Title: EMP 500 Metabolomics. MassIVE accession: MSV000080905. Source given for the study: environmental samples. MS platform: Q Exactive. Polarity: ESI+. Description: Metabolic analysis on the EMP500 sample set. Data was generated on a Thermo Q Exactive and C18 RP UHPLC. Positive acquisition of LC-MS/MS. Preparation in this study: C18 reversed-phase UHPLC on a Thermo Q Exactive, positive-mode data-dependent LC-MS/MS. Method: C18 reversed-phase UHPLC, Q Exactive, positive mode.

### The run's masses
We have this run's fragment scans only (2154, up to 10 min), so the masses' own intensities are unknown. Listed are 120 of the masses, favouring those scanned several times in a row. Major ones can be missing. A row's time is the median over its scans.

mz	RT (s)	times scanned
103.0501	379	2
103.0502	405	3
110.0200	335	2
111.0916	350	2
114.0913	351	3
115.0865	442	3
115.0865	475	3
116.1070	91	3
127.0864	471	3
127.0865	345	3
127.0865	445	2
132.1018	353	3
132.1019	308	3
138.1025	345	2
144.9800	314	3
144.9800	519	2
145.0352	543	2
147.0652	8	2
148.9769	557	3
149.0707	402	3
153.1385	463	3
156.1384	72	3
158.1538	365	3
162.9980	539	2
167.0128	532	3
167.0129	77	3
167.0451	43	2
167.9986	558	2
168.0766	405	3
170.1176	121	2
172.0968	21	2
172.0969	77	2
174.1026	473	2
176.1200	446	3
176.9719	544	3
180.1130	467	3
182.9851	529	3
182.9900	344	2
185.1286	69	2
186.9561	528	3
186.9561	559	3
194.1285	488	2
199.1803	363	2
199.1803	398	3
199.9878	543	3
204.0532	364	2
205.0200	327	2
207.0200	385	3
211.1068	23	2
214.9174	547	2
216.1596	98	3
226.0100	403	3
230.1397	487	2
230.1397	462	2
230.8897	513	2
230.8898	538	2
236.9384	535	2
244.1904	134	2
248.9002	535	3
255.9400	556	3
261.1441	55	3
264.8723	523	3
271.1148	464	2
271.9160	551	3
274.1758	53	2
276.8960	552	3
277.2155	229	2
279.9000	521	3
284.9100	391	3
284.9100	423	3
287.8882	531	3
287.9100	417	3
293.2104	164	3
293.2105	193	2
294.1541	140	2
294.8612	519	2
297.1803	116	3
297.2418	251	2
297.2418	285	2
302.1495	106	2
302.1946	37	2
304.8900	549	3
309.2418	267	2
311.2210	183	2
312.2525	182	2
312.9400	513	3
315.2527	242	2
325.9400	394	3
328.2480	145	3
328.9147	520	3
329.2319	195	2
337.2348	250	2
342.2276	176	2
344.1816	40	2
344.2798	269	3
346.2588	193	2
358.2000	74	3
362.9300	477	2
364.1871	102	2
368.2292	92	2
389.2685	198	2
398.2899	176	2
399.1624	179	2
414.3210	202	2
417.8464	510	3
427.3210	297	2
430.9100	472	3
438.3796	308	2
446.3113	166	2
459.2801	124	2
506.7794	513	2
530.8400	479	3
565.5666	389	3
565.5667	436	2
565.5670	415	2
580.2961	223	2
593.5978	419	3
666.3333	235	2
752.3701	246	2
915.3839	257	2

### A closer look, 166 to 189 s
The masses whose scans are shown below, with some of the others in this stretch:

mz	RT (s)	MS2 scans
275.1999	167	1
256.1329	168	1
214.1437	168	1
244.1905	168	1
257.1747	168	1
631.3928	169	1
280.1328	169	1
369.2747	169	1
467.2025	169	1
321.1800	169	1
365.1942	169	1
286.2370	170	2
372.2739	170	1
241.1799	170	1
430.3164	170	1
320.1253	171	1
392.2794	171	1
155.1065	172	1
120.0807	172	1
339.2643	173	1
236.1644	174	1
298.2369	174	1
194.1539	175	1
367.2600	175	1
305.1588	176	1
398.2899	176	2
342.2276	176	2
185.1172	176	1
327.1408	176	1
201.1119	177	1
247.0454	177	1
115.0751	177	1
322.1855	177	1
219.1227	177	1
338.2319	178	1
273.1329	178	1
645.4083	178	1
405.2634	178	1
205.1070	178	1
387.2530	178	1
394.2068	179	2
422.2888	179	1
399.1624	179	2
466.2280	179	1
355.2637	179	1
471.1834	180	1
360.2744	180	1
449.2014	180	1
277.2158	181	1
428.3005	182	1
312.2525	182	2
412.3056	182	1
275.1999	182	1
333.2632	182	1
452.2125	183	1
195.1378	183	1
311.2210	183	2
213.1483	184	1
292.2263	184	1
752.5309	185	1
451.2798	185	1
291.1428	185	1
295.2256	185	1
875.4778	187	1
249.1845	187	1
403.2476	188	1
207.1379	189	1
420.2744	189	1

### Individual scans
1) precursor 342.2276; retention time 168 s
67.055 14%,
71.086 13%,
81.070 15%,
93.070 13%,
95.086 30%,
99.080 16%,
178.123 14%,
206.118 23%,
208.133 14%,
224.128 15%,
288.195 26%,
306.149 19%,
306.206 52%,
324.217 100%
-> C18H32NO5+; most likely C18H31NO5 as [M+H]+. No structure assigned. (p = 0.91).
Peak formulas, by exact mass: m/z 324.217 C18H30NO4+ (loss of H2O); m/z 306.206 C18H28NO3+ (loss of 2 H2O); m/z 288.195 C18H26NO2+ (loss of 3 H2O); m/z 224.128 C12H18NO3+; m/z 208.133 C12H18NO2+; m/z 178.123 C11H16NO+; m/z 99.080 C6H11O+; m/z 95.086 C7H11+; m/z 93.070 C7H9+; m/z 81.070 C6H9+; m/z 71.086 C5H11+; m/z 67.055 C5H7+

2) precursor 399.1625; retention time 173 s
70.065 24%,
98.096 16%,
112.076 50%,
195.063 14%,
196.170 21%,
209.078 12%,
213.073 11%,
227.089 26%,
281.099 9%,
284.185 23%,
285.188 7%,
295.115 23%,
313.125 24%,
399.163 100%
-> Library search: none. No formula scored well. Small ions: 98.096 C6H12N+, 70.065 C4H8N+.

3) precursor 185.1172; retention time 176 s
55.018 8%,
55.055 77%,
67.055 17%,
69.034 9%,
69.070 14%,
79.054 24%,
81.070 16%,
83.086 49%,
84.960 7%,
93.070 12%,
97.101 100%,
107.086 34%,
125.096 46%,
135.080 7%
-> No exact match. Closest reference: Azelaic acid, O=C(O)CCCCCCCC(=O)O ([M+H-H2O]+ 171.1016), shifted by +14.0157 (+CH2). Ion formula C10H17O3+. Likely change: one more CH2 (methylated form or homolog). The link is tentative.
Peak formulas, by exact mass: m/z 135.080 C9H11O+; m/z 125.096 C8H13O+ (loss of C2H4O2); m/z 107.086 C8H11+ (loss of C2H6O3); m/z 97.101 C7H13+ (loss of C3H4O3); m/z 93.070 C7H9+ (loss of C3H8O3); m/z 83.086 C6H11+; m/z 81.070 C6H9+; m/z 79.054 C6H7+; m/z 69.070 C5H9+; m/z 69.034 C4H5O+; m/z 67.055 C5H7+; m/z 55.055 C4H7+; m/z 55.018 C3H3O+

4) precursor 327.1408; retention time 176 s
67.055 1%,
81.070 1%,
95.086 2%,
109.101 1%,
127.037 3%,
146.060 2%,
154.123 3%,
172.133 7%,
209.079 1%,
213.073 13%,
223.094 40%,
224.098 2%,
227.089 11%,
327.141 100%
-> C14H24NaO7+; most likely C14H24O7 as [M+Na]+. No structure assigned. (p = 0.95).
Ranked candidates for C14H24O7 [M+Na]+: CCOC(=O)CC(C)OC(=O)CC(C)OC(=O)CC(C)O, p=0.23; 6-[4-(4-hydroxybutanoyloxy)butanoyloxy]hexanoic acid, O=C(O)CCCCCOC(=O)CCCOC(=O)CCCO, p=0.03; not listed, p=0.74
Peak formulas, by exact mass: m/z 327.141 C14H24NaO7+ (precursor); m/z 227.089 C9H16NaO5+; m/z 223.094 C10H16NaO4+; m/z 213.073 C8H14NaO5+; m/z 127.037 C4H8NaO3+

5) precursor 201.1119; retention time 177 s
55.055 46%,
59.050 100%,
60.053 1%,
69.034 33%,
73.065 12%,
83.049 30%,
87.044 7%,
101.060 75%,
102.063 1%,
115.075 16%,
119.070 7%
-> The ion is C10H17O4+. (p = 1.00).
Peak formulas, by exact mass: m/z 119.070 C5H11O3+ (loss of C5H6O); m/z 115.075 C6H11O2+ (loss of C4H6O2); m/z 101.060 C5H9O2+; m/z 87.044 C4H7O2+; m/z 83.049 C5H7O+; m/z 73.065 C4H9O+; m/z 69.034 C4H5O+; m/z 59.050 C3H7O+; m/z 55.055 C4H7+

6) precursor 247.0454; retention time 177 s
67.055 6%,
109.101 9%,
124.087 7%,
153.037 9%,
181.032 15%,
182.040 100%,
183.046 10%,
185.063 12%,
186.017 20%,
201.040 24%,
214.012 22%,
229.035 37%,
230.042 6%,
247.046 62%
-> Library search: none. Tentative formulas, best first: C10H15O3S2+ 0.46. Neutral losses: H2O to 229.035, CH2O2 to 201.040.

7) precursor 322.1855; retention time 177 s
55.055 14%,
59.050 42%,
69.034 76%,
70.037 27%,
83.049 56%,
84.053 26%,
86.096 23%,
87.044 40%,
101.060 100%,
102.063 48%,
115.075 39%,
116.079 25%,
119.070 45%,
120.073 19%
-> Elutes with scan 4, and the two masses fit one molecule, C14H24O7, as [M+Na]+ there and [M+NH4]+ here. The ion is then C14H28NO7+.
Peak formulas, by exact mass: m/z 119.070 C5H11O3+; m/z 115.075 C6H11O2+; m/z 101.060 C5H9O2+; m/z 87.044 C4H7O2+; m/z 83.049 C5H7O+; m/z 69.034 C4H5O+; m/z 59.050 C3H7O+; m/z 55.055 C4H7+

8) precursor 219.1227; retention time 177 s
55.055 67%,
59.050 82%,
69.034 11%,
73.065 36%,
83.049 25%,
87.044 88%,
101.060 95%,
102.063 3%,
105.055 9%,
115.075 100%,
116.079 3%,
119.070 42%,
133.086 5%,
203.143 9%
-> C10H19O5+; most likely C10H18O5 as [M+H]+. No structure assigned. (p = 0.99).
Ranked candidates for C10H18O5 [M+H]+: 3-(3-hydroxypentanoyloxy)pentanoic acid, CCC(O)CC(=O)OC(CC)CC(=O)O, p=0.04; methyl 3-(3-hydroxybutanoyloxy)pentanoate, CCC(CC(=O)OC)OC(=O)CC(C)O, p=0.04; 3-(3-hydroxyhexanoyloxy)butanoic acid, CCCC(O)CC(=O)OC(C)CC(=O)O, p=0.04; not listed, p=0.88
Peak formulas, by exact mass: m/z 133.086 C6H13O3+ (loss of C4H6O2); m/z 119.070 C5H11O3+; m/z 115.075 C6H11O2+; m/z 105.055 C4H9O3+; m/z 101.060 C5H9O2+; m/z 87.044 C4H7O2+; m/z 83.049 C5H7O+; m/z 73.065 C4H9O+; m/z 69.034 C4H5O+; m/z 59.050 C3H7O+; m/z 55.055 C4H7+

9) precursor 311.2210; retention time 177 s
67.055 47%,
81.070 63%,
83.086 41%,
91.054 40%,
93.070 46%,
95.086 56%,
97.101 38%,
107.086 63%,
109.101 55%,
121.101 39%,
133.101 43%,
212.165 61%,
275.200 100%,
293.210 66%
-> The ion is C18H31O4+. (p = 1.00). Likely class: Fatty Acyls.
Peak formulas, by exact mass: m/z 293.210 C18H29O3+ (loss of H2O); m/z 275.200 C18H27O2+ (loss of 2 H2O); m/z 133.101 C10H13+; m/z 121.101 C9H13+; m/z 109.101 C8H13+; m/z 107.086 C8H11+; m/z 97.101 C7H13+; m/z 95.086 C7H11+; m/z 93.070 C7H9+; m/z 91.054 C7H7+; m/z 83.086 C6H11+; m/z 81.070 C6H9+; m/z 67.055 C5H7+

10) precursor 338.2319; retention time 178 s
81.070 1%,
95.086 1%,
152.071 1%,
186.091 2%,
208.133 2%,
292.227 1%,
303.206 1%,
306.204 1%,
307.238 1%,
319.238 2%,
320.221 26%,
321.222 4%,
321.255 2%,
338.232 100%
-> The ion is C19H32NO4+. (p = 0.98).
Peak formulas, by exact mass: m/z 338.232 C19H32NO4+ (precursor); m/z 320.221 C19H30NO3+ (loss of H2O); m/z 292.227 C18H30NO2+ (loss of CH2O2); m/z 208.133 C12H18NO2+; m/z 152.071 C8H10NO2+

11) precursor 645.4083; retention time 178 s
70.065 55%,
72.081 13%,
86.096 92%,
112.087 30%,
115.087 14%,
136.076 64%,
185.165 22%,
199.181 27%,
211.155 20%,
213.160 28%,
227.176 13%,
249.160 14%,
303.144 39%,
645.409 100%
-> C32H53N8O6+; most likely C32H52N8O6 as [M+H]+. No structure assigned. (p = 0.99). Likely class: Carboxylic acids and derivatives.
Peak formulas, by exact mass: m/z 645.409 C32H53N8O6+ (precursor); m/z 303.144 C15H19N4O3+; m/z 249.160 C14H21N2O2+; m/z 227.176 C12H23N2O2+; m/z 213.160 C11H21N2O2+; m/z 211.155 C10H19N4O+; m/z 199.181 C11H23N2O+; m/z 185.165 C10H21N2O+; m/z 136.076 C8H10NO+; m/z 115.087 C5H11N2O+; m/z 112.087 C5H10N3+; m/z 86.096 C5H12N+; m/z 72.081 C4H10N+; m/z 70.065 C4H8N+

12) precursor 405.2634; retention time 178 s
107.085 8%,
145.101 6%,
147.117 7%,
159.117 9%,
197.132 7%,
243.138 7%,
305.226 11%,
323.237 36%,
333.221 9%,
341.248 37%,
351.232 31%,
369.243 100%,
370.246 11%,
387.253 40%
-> [M+H]+ of C24H36O5. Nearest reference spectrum 3a-7,12-diketo-cholanic-acid, CC(CCC(=O)O)C1CCC2C3C(=O)CC4CC(O)CCC4(C)C3CC(=O)C12C; the fit is partial, so an isomer is as likely. Belongs to Steroids and steroid derivatives.
Peak formulas, by exact mass: m/z 387.253 C24H35O4+ (loss of H2O); m/z 369.243 C24H33O3+ (loss of 2 H2O); m/z 351.232 C24H31O2+ (loss of 3 H2O); m/z 341.248 C23H33O2+ (loss of CH2O2 + H2O); m/z 333.221 C24H29O+; m/z 323.237 C23H31O+; m/z 305.226 C23H29+; m/z 243.138 C16H19O2+; m/z 197.132 C15H17+; m/z 159.117 C12H15+; m/z 147.117 C11H15+; m/z 145.101 C11H13+; m/z 107.085 C8H11+

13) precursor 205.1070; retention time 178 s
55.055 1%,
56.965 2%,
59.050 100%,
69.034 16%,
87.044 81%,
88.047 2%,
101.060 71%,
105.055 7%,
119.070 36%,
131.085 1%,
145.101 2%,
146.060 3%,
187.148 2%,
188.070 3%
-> C9H17O5+; most likely C9H16O5 as [M+H]+. No structure assigned. (p = 0.98).
Ranked candidates for C9H16O5 [M+H]+: [(2R)-4-methoxy-4-oxobutan-2-yl] (3R)-3-hydroxybutanoate, COC(=O)CC(C)OC(=O)CC(C)O (in silico), p=0.11; not listed, p=0.89
Peak formulas, by exact mass: m/z 119.070 C5H11O3+ (loss of C4H6O2); m/z 105.055 C4H9O3+; m/z 101.060 C5H9O2+; m/z 87.044 C4H7O2+; m/z 69.034 C4H5O+; m/z 59.050 C3H7O+

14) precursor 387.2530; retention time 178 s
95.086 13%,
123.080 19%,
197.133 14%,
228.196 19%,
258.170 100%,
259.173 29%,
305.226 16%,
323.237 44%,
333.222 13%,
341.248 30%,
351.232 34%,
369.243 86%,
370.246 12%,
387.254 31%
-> Elutes with scan 12, and the two masses fit one molecule, C24H36O5, as [M+H]+ there and [M+H-H2O]+ here. So this ion is probably C24H35O4+.
Ranked candidates for C24H34O4 [M+H]+: 3,12-Dioxo-5beta-chol-14-en-24-oic Acid, CC(CCC(=O)O)C1CC=C2C3CCC4CC(=O)CCC4(C)C3CC(=O)C21C, p=0.29; 7,12-Dioxochol-5-en-24-oic Acid, CC(CCC(=O)O)C1CCC2C3C(=O)C=C4CCCCC4(C)C3CC(=O)C12C, p=0.11; not listed, p=0.60
Peak formulas, by exact mass: m/z 387.254 C24H35O4+ (precursor); m/z 369.243 C24H33O3+ (loss of H2O); m/z 351.232 C24H31O2+ (loss of 2 H2O); m/z 341.248 C23H33O2+ (loss of CH2O2); m/z 333.222 C24H29O+ (loss of 3 H2O); m/z 323.237 C23H31O+ (loss of CH2O2 + H2O); m/z 305.226 C23H29+; m/z 197.133 C15H17+; m/z 123.080 C8H11O+; m/z 95.086 C7H11+

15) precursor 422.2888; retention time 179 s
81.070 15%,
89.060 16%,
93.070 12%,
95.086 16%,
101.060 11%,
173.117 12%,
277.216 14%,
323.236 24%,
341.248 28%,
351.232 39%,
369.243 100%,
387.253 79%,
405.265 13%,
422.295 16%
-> Comes out with scan 12, and together they fit one molecule, C24H36O5, as [M+H]+ there and [M+NH4]+ here. The ion is then C24H40NO5+.
Peak formulas, by exact mass: m/z 422.295 C24H40NO5+ (precursor); m/z 405.265 C24H37O5+ (loss of NH3); m/z 387.253 C24H35O4+ (loss of H2O + NH3); m/z 369.243 C24H33O3+ (loss of 2 H2O + NH3); m/z 351.232 C24H31O2+; m/z 341.248 C23H33O2+; m/z 323.236 C23H31O+; m/z 277.216 C18H29O2+; m/z 173.117 C9H17O3+; m/z 101.060 C5H9O2+; m/z 95.086 C7H11+; m/z 93.070 C7H9+; m/z 81.070 C6H9+

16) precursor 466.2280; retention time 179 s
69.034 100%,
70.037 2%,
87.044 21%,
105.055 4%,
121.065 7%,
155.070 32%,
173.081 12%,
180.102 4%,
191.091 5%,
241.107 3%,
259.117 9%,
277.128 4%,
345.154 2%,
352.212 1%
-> Tentatively CC(O)CC(=O)OC(C)CC(=O)OC(C)CC(=O)OC(C)CC(=O)OC(C)CC(=O)O (C20H32O11, [M+NH4]+). (p = 0.68). Likely class: Carboxylic acids and derivatives.
Ranked candidates for C20H32O11 [M+NH4]+: CC(O)CC(=O)OC(C)CC(=O)OC(C)CC(=O)OC(C)CC(=O)OC(C)CC(=O)O, p=0.68; not listed, p=0.32
Peak formulas, by exact mass: m/z 277.128 C12H21O7+; m/z 259.117 C12H19O6+; m/z 191.091 C8H15O5+; m/z 173.081 C8H13O4+; m/z 155.070 C8H11O3+; m/z 121.065 C8H9O+; m/z 105.055 C4H9O3+; m/z 87.044 C4H7O2+; m/z 69.034 C4H5O+

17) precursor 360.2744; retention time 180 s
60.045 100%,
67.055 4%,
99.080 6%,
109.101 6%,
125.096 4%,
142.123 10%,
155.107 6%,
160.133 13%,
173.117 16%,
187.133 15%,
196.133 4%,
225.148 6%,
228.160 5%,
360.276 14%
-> C19H38NO5+; most likely C19H37NO5 as [M+H]+. No structure assigned. (p = 0.85).
Peak formulas, by exact mass: m/z 360.276 C19H38NO5+ (precursor); m/z 228.160 C12H22NO3+; m/z 196.133 C11H18NO2+; m/z 187.133 C10H19O3+; m/z 173.117 C9H17O3+; m/z 160.133 C8H18NO2+; m/z 155.107 C9H15O2+; m/z 142.123 C8H16NO+; m/z 125.096 C8H13O+; m/z 109.101 C8H13+; m/z 99.080 C6H11O+; m/z 67.055 C5H7+; m/z 60.045 C2H6NO+

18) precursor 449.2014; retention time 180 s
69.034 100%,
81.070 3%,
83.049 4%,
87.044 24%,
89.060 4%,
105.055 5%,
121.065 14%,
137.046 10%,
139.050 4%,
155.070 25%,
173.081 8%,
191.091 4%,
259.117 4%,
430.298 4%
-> Elutes with scan 16, and together they fit one molecule, C20H32O11, as [M+NH4]+ there and [M+H]+ here. [M+H]+ of C20H32O11, probably CC(O)CC(=O)OC(C)CC(=O)OC(C)CC(=O)OC(C)CC(=O)OC(C)CC(=O)O. (p = 0.73). Likely class: Carboxylic acids and derivatives.
Ranked candidates for C20H32O11 [M+H]+: CC(O)CC(=O)OC(C)CC(=O)OC(C)CC(=O)OC(C)CC(=O)OC(C)CC(=O)O, p=0.73; not listed, p=0.27
Peak formulas, by exact mass: m/z 173.081 C8H13O4+; m/z 155.070 C8H11O3+; m/z 121.065 C8H9O+; m/z 105.055 C4H9O3+; m/z 87.044 C4H7O2+; m/z 83.049 C5H7O+; m/z 69.034 C4H5O+

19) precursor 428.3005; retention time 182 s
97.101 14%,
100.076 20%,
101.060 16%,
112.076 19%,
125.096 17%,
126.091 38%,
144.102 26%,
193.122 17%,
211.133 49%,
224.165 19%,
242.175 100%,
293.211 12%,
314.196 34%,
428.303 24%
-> The ion is C23H42NO6+. (p = 0.92).
Peak formulas, by exact mass: m/z 428.303 C23H42NO6+ (precursor); m/z 314.196 C16H28NO5+; m/z 293.211 C18H29O3+; m/z 242.175 C13H24NO3+; m/z 224.165 C13H22NO2+; m/z 211.133 C12H19O3+; m/z 193.122 C12H17O2+; m/z 144.102 C7H14NO2+; m/z 126.091 C7H12NO+; m/z 125.096 C8H13O+; m/z 112.076 C6H10NO+; m/z 101.060 C5H9O2+; m/z 100.076 C5H10NO+; m/z 97.101 C7H13+

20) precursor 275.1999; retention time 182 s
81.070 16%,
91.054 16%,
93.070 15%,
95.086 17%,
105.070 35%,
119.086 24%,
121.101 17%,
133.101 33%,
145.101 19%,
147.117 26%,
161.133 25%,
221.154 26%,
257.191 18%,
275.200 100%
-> The ion is C18H27O2+. (p = 1.00). Likely class: Fatty Acyls.
Peak formulas, by exact mass: m/z 275.200 C18H27O2+ (precursor); m/z 257.191 C18H25O+ (loss of H2O); m/z 221.154 C14H21O2+ (loss of C4H6); m/z 161.133 C12H17+; m/z 147.117 C11H15+; m/z 145.101 C11H13+; m/z 133.101 C10H13+; m/z 121.101 C9H13+; m/z 119.086 C9H11+; m/z 105.070 C8H9+; m/z 95.086 C7H11+; m/z 93.070 C7H9+; m/z 91.054 C7H7+; m/z 81.070 C6H9+

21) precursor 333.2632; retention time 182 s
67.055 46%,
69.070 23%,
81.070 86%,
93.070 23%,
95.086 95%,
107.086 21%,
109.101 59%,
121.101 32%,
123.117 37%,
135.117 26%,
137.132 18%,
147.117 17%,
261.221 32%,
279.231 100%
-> Level 3: related to the [M+H]+ ion of 13,14-dihydro Prostaglandin F1-alpha, CCCCCC(O)CCC1C(O)CC(O)C1CCCCCCC(=O)O, with -C2H2 (-26.0157 Da). Likely C18H36O5, observed as [M+H]+. Most simply C2H2 fewer, position undetermined. The formula is firmer than the structure.
Peak formulas, by exact mass: m/z 279.231 C18H31O2+ (loss of 3 H2O); m/z 261.221 C18H29O+; m/z 147.117 C11H15+; m/z 137.132 C10H17+; m/z 135.117 C10H15+; m/z 123.117 C9H15+; m/z 121.101 C9H13+; m/z 109.101 C8H13+; m/z 107.086 C8H11+; m/z 95.086 C7H11+; m/z 93.070 C7H9+; m/z 81.070 C6H9+; m/z 69.070 C5H9+; m/z 67.055 C5H7+

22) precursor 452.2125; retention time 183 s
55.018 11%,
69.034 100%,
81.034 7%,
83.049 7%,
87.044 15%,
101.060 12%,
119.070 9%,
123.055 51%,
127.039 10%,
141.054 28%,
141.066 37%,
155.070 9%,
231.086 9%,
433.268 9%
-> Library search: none. No formula scored well. Small ions: 141.066 C6H9N2O2+, 119.070 C5H11O3+, 101.060 C5H9O2+, 87.044 C4H7O2+, 83.049 C5H7O+, 81.034 C5H5O+, 69.034 C4H5O+, 55.018 C3H3O+.

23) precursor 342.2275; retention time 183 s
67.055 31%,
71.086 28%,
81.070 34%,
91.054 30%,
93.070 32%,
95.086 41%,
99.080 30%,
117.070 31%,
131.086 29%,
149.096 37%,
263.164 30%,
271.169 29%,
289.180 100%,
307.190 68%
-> The ion is C18H32NO5+. (p = 1.00).
Peak formulas, by exact mass: m/z 307.190 C18H27O4+ (loss of H2O + NH3); m/z 289.180 C18H25O3+ (loss of 2 H2O + NH3); m/z 271.169 C18H23O2+; m/z 263.164 C16H23O3+; m/z 149.096 C10H13O+; m/z 131.086 C10H11+; m/z 117.070 C9H9+; m/z 99.080 C6H11O+; m/z 95.086 C7H11+; m/z 93.070 C7H9+; m/z 91.054 C7H7+; m/z 81.070 C6H9+; m/z 71.086 C5H11+; m/z 67.055 C5H7+

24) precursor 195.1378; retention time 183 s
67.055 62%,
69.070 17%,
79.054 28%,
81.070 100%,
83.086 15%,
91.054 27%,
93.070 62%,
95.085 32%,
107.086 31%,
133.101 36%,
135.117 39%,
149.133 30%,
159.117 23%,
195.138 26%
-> The ion is C12H19O2+. (p = 1.00).
Peak formulas, by exact mass: m/z 195.138 C12H19O2+ (precursor); m/z 159.117 C12H15+ (loss of 2 H2O); m/z 149.133 C11H17+ (loss of CH2O2); m/z 135.117 C10H15+ (loss of C2H4O2); m/z 133.101 C10H13+ (loss of C2H6O2); m/z 107.086 C8H11+ (loss of C4H8O2); m/z 95.085 C7H11+; m/z 93.070 C7H9+; m/z 91.054 C7H7+; m/z 83.086 C6H11+; m/z 81.070 C6H9+; m/z 79.054 C6H7+; m/z 69.070 C5H9+; m/z 67.055 C5H7+

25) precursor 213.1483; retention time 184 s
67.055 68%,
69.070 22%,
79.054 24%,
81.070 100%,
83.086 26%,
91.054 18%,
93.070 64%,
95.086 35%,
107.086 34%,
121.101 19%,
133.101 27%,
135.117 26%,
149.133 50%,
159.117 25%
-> The ion is C12H21O3+. (p = 1.00).
Peak formulas, by exact mass: m/z 159.117 C12H15+ (loss of 3 H2O); m/z 149.133 C11H17+ (loss of CH2O2 + H2O); m/z 135.117 C10H15+ (loss of C2H6O3); m/z 133.101 C10H13+; m/z 121.101 C9H13+ (loss of C3H8O3); m/z 107.086 C8H11+; m/z 95.086 C7H11+; m/z 93.070 C7H9+; m/z 91.054 C7H7+; m/z 83.086 C6H11+; m/z 81.070 C6H9+; m/z 79.054 C6H7+; m/z 69.070 C5H9+; m/z 67.055 C5H7+

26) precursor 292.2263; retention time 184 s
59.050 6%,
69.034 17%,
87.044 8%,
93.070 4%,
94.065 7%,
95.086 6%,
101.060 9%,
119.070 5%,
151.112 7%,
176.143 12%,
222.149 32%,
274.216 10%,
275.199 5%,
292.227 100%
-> The ion is C18H30NO2+. (p = 0.92).
Peak formulas, by exact mass: m/z 292.227 C18H30NO2+ (precursor); m/z 274.216 C18H28NO+ (loss of H2O); m/z 222.149 C13H20NO2+ (loss of C5H10); m/z 176.143 C12H18N+; m/z 151.112 C10H15O+; m/z 101.060 C5H9O2+; m/z 95.086 C7H11+; m/z 94.065 C6H8N+; m/z 93.070 C7H9+; m/z 87.044 C4H7O2+; m/z 69.034 C4H5O+; m/z 59.050 C3H7O+

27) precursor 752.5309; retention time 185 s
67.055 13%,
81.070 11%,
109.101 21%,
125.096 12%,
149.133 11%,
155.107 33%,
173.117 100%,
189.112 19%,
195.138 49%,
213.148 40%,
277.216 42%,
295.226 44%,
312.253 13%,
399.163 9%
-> Tentative composition C42H74NO10+. (p = 0.69).
Ranked candidates for C42H70O10 [M+NH4]+: 17-Epi-deoxy(O-8)-salinomycin, CCC(C(=O)O)C1CCC(C)C(C(C)C(O)C(C)C(=O)C(CC)C2OC3(C=CCC4(CCC(C)(C5CCC(O)(CC)C(C)O5)O4)O3)C(C)CC2C)O1, p=0.24; CCC(C=O)C1CCC(C)C(C(C)C(O)C(C)C(=O)C(CC)C2OC3(C=CC(O)C4(CCC(C)(C5CCC(O)(CC)C(C)O5)O4)O3)C(C)CC2C)O1, p=0.08; CCC(CC(C)C(O)C(C)C1OC(C(CC)C(=O)O)CCC1C)C1OC2(C=CC(=O)C3(CCC(C)(C4CCC(O)(CC)C(C)O4)O3)O2)C(C)CC1C, p=0.05; CCC1CCC(C2(C)CCC3(O2)OC2(CCC3=O)OC(C(CC)C(=O)C(C)C(O)C(C)C3OC(C(CC)C(=O)O)CCC3C)C(C)CC2C)OC1C, p=0.04; CCC(C(=O)O)C1CCC(C)C(C(C)CC(C)C(=O)C(CC)C2OC3(OC4(C=CC3O)CCC(C)(C3CCC(O)(CC)C(C)O3)O4)C(C)CC2C)O1, p=0.03; not listed, p=0.56
Peak formulas, by exact mass: m/z 399.163 C19H27O9+; m/z 312.253 C18H34NO3+; m/z 295.226 C18H31O3+; m/z 277.216 C18H29O2+; m/z 213.148 C12H21O3+; m/z 195.138 C12H19O2+; m/z 189.112 C9H17O4+; m/z 173.117 C9H17O3+; m/z 155.107 C9H15O2+; m/z 149.133 C11H17+; m/z 125.096 C8H13O+; m/z 109.101 C8H13+; m/z 81.070 C6H9+; m/z 67.055 C5H7+

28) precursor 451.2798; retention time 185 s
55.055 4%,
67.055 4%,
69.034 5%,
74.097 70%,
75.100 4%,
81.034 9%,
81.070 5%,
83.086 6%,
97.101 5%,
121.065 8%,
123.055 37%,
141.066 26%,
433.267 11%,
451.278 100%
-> Tentative composition C24H39N2O6+. (p = 0.77).
Ranked candidates for C24H35NO6 [M+NH4]+: Aranorosin-2-methyl ether, CCCCCCC(C)C=C(C)C=CC(=O)NC1CC2(OC1OC)C1OC1C(=O)C1OC12, p=0.14; not listed, p=0.86
Peak formulas, by exact mass: m/z 451.278 C24H39N2O6+ (precursor); m/z 141.066 C6H9N2O2+; m/z 123.055 C6H7N2O+; m/z 121.065 C8H9O+; m/z 97.101 C7H13+; m/z 83.086 C6H11+; m/z 81.070 C6H9+; m/z 81.034 C5H5O+; m/z 74.097 C4H12N+; m/z 69.034 C4H5O+; m/z 67.055 C5H7+; m/z 55.055 C4H7+

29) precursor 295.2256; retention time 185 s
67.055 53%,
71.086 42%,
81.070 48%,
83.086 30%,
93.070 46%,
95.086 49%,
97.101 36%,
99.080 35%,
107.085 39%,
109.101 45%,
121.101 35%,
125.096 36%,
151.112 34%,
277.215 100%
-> [M+H]+ of FA 18:3;O, C18H30O3; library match, given at the level the spectrum supports. Class: fatty acid.
Peak formulas, by exact mass: m/z 277.215 C18H29O2+ (loss of H2O); m/z 151.112 C10H15O+; m/z 125.096 C8H13O+; m/z 121.101 C9H13+; m/z 109.101 C8H13+; m/z 107.085 C8H11+; m/z 99.080 C6H11O+; m/z 97.101 C7H13+; m/z 95.086 C7H11+; m/z 93.070 C7H9+; m/z 83.086 C6H11+; m/z 81.070 C6H9+; m/z 71.086 C5H11+; m/z 67.055 C5H7+

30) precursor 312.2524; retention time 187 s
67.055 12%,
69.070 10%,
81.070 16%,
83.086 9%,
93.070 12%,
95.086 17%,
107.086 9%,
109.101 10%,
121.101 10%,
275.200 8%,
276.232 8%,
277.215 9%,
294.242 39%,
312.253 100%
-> Elutes with scan 29, and the two masses fit one molecule, C18H30O3, as [M+H]+ there and [M+NH4]+ here. So this ion is probably C18H34NO3+.
Peak formulas, by exact mass: m/z 312.253 C18H34NO3+ (precursor); m/z 294.242 C18H32NO2+ (loss of H2O); m/z 277.215 C18H29O2+ (loss of H2O + NH3); m/z 276.232 C18H30NO+ (loss of 2 H2O); m/z 121.101 C9H13+; m/z 109.101 C8H13+; m/z 107.086 C8H11+; m/z 95.086 C7H11+; m/z 93.070 C7H9+; m/z 83.086 C6H11+; m/z 81.070 C6H9+; m/z 69.070 C5H9+; m/z 67.055 C5H7+

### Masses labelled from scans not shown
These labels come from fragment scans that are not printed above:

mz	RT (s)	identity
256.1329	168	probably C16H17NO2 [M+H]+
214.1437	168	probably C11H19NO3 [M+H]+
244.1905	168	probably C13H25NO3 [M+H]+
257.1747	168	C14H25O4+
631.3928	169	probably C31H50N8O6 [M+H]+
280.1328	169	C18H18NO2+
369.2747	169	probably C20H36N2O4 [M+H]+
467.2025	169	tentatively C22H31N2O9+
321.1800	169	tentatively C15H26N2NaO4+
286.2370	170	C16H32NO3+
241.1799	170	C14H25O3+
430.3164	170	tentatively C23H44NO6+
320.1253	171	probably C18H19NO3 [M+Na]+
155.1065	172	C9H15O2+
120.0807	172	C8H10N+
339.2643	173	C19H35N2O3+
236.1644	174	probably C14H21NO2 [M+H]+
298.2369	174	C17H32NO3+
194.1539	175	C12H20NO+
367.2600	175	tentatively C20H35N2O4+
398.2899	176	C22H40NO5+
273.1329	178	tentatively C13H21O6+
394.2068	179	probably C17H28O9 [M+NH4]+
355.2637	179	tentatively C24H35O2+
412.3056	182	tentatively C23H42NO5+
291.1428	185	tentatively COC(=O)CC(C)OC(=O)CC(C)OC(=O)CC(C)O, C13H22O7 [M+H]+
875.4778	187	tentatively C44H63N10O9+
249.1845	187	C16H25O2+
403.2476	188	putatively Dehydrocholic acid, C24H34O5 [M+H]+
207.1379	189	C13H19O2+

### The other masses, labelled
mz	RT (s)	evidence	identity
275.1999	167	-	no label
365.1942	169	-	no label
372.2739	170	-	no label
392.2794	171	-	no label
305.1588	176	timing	probably [M+H]+ of the molecule that gives 327.1408 (C14H24O7)
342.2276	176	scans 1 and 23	probably C18H31NO5 [M+H]+
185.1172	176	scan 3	C10H17O3+
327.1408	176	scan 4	probably C14H24O7 [M+Na]+
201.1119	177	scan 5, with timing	probably [M+H-H2O]+ of the molecule that gives 219.1227 (C10H18O5)
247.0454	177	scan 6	no label
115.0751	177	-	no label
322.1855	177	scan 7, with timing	probably [M+NH4]+ of the molecule that gives 327.1408 (C14H24O7)
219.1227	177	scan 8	probably C10H18O5 [M+H]+
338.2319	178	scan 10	C19H32NO4+
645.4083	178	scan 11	probably C32H52N8O6 [M+H]+
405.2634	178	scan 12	tentatively 3a-7,12-diketo-cholanic-acid or an isomer, C24H36O5 [M+H]+
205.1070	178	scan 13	probably C9H16O5 [M+H]+
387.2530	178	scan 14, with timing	probably [M+H-H2O]+ of the molecule that gives 405.2634 (tentatively 3a-7,12-diketo-cholanic-acid or an isomer)
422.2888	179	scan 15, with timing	probably [M+NH4]+ of the molecule that gives 405.2634 (tentatively 3a-7,12-diketo-cholanic-acid or an isomer)
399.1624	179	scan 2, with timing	probably [M+Na]+ of the molecule that gives 394.2068 (C17H28O9)
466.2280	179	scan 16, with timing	probably [M+NH4]+ of the molecule that gives 449.2014 (C20H32O11)
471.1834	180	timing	probably [M+Na]+ of the molecule that gives 449.2014 (C20H32O11)
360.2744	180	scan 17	probably C19H37NO5 [M+H]+
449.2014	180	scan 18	likely CC(O)CC(=O)OC(C)CC(=O)OC(C)CC(=O)OC(C)CC(=O)OC(C)CC(=O)O, C20H32O11 [M+H]+
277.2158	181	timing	probably [M+H-H2O]+ of the molecule that gives 295.2256 (putatively FA 18:3;O)
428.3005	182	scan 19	C23H42NO6+
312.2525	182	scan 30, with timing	probably [M+NH4]+ of the molecule that gives 295.2256 (putatively FA 18:3;O)
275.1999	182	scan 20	C18H27O2+
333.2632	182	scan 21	probably C18H36O5 [M+H]+
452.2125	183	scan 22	no label
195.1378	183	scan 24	C12H19O2+
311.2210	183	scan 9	C18H31O4+
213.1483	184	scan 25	C12H21O3+
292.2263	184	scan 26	C18H30NO2+
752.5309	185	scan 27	tentatively C42H74NO10+
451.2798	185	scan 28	tentatively C24H39N2O6+
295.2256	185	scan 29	putatively FA 18:3;O, C18H30O3 [M+H]+
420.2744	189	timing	probably [M+NH4]+ of the molecule that gives 403.2476 (putatively Dehydrocholic acid)

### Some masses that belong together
- At 176 s, 3 masses probably come from one molecule, C14H24O7: 327.1408 [M+Na]+, 305.1588 [M+H]+ and 322.1855 [M+NH4]+.
- At 177 s, 2 masses probably come from one molecule, C10H18O5: 219.1227 [M+H]+ and 201.1119 [M+H-H2O]+.
- At 178 s, 3 masses probably come from one molecule, tentatively 3a-7,12-diketo-cholanic-acid or an isomer (C24H36O5): 405.2634 [M+H]+, 422.2888 [M+NH4]+ and 387.2530 [M+H-H2O]+.
- At 179 s, 2 masses probably come from one molecule, C17H28O9: 394.2068 [M+NH4]+ and 399.1624 [M+Na]+.
- At 180 s, 3 masses probably come from one molecule, likely CC(O)CC(=O)OC(C)CC(=O)OC(C)CC(=O)OC(C)CC(=O)OC(C)CC(=O)O (C20H32O11): 449.2014 [M+H]+, 471.1834 [M+Na]+ and 466.2280 [M+NH4]+.
- At 185 s, 3 masses probably come from one molecule, putatively FA 18:3;O (C18H30O3): 295.2256 [M+H]+, 312.2525 [M+NH4]+ and 277.2158 [M+H-H2O]+.
- At 188 s, 2 masses probably come from one molecule, putatively Dehydrocholic acid (C24H34O5): 403.2476 [M+H]+ and 420.2744 [M+NH4]+.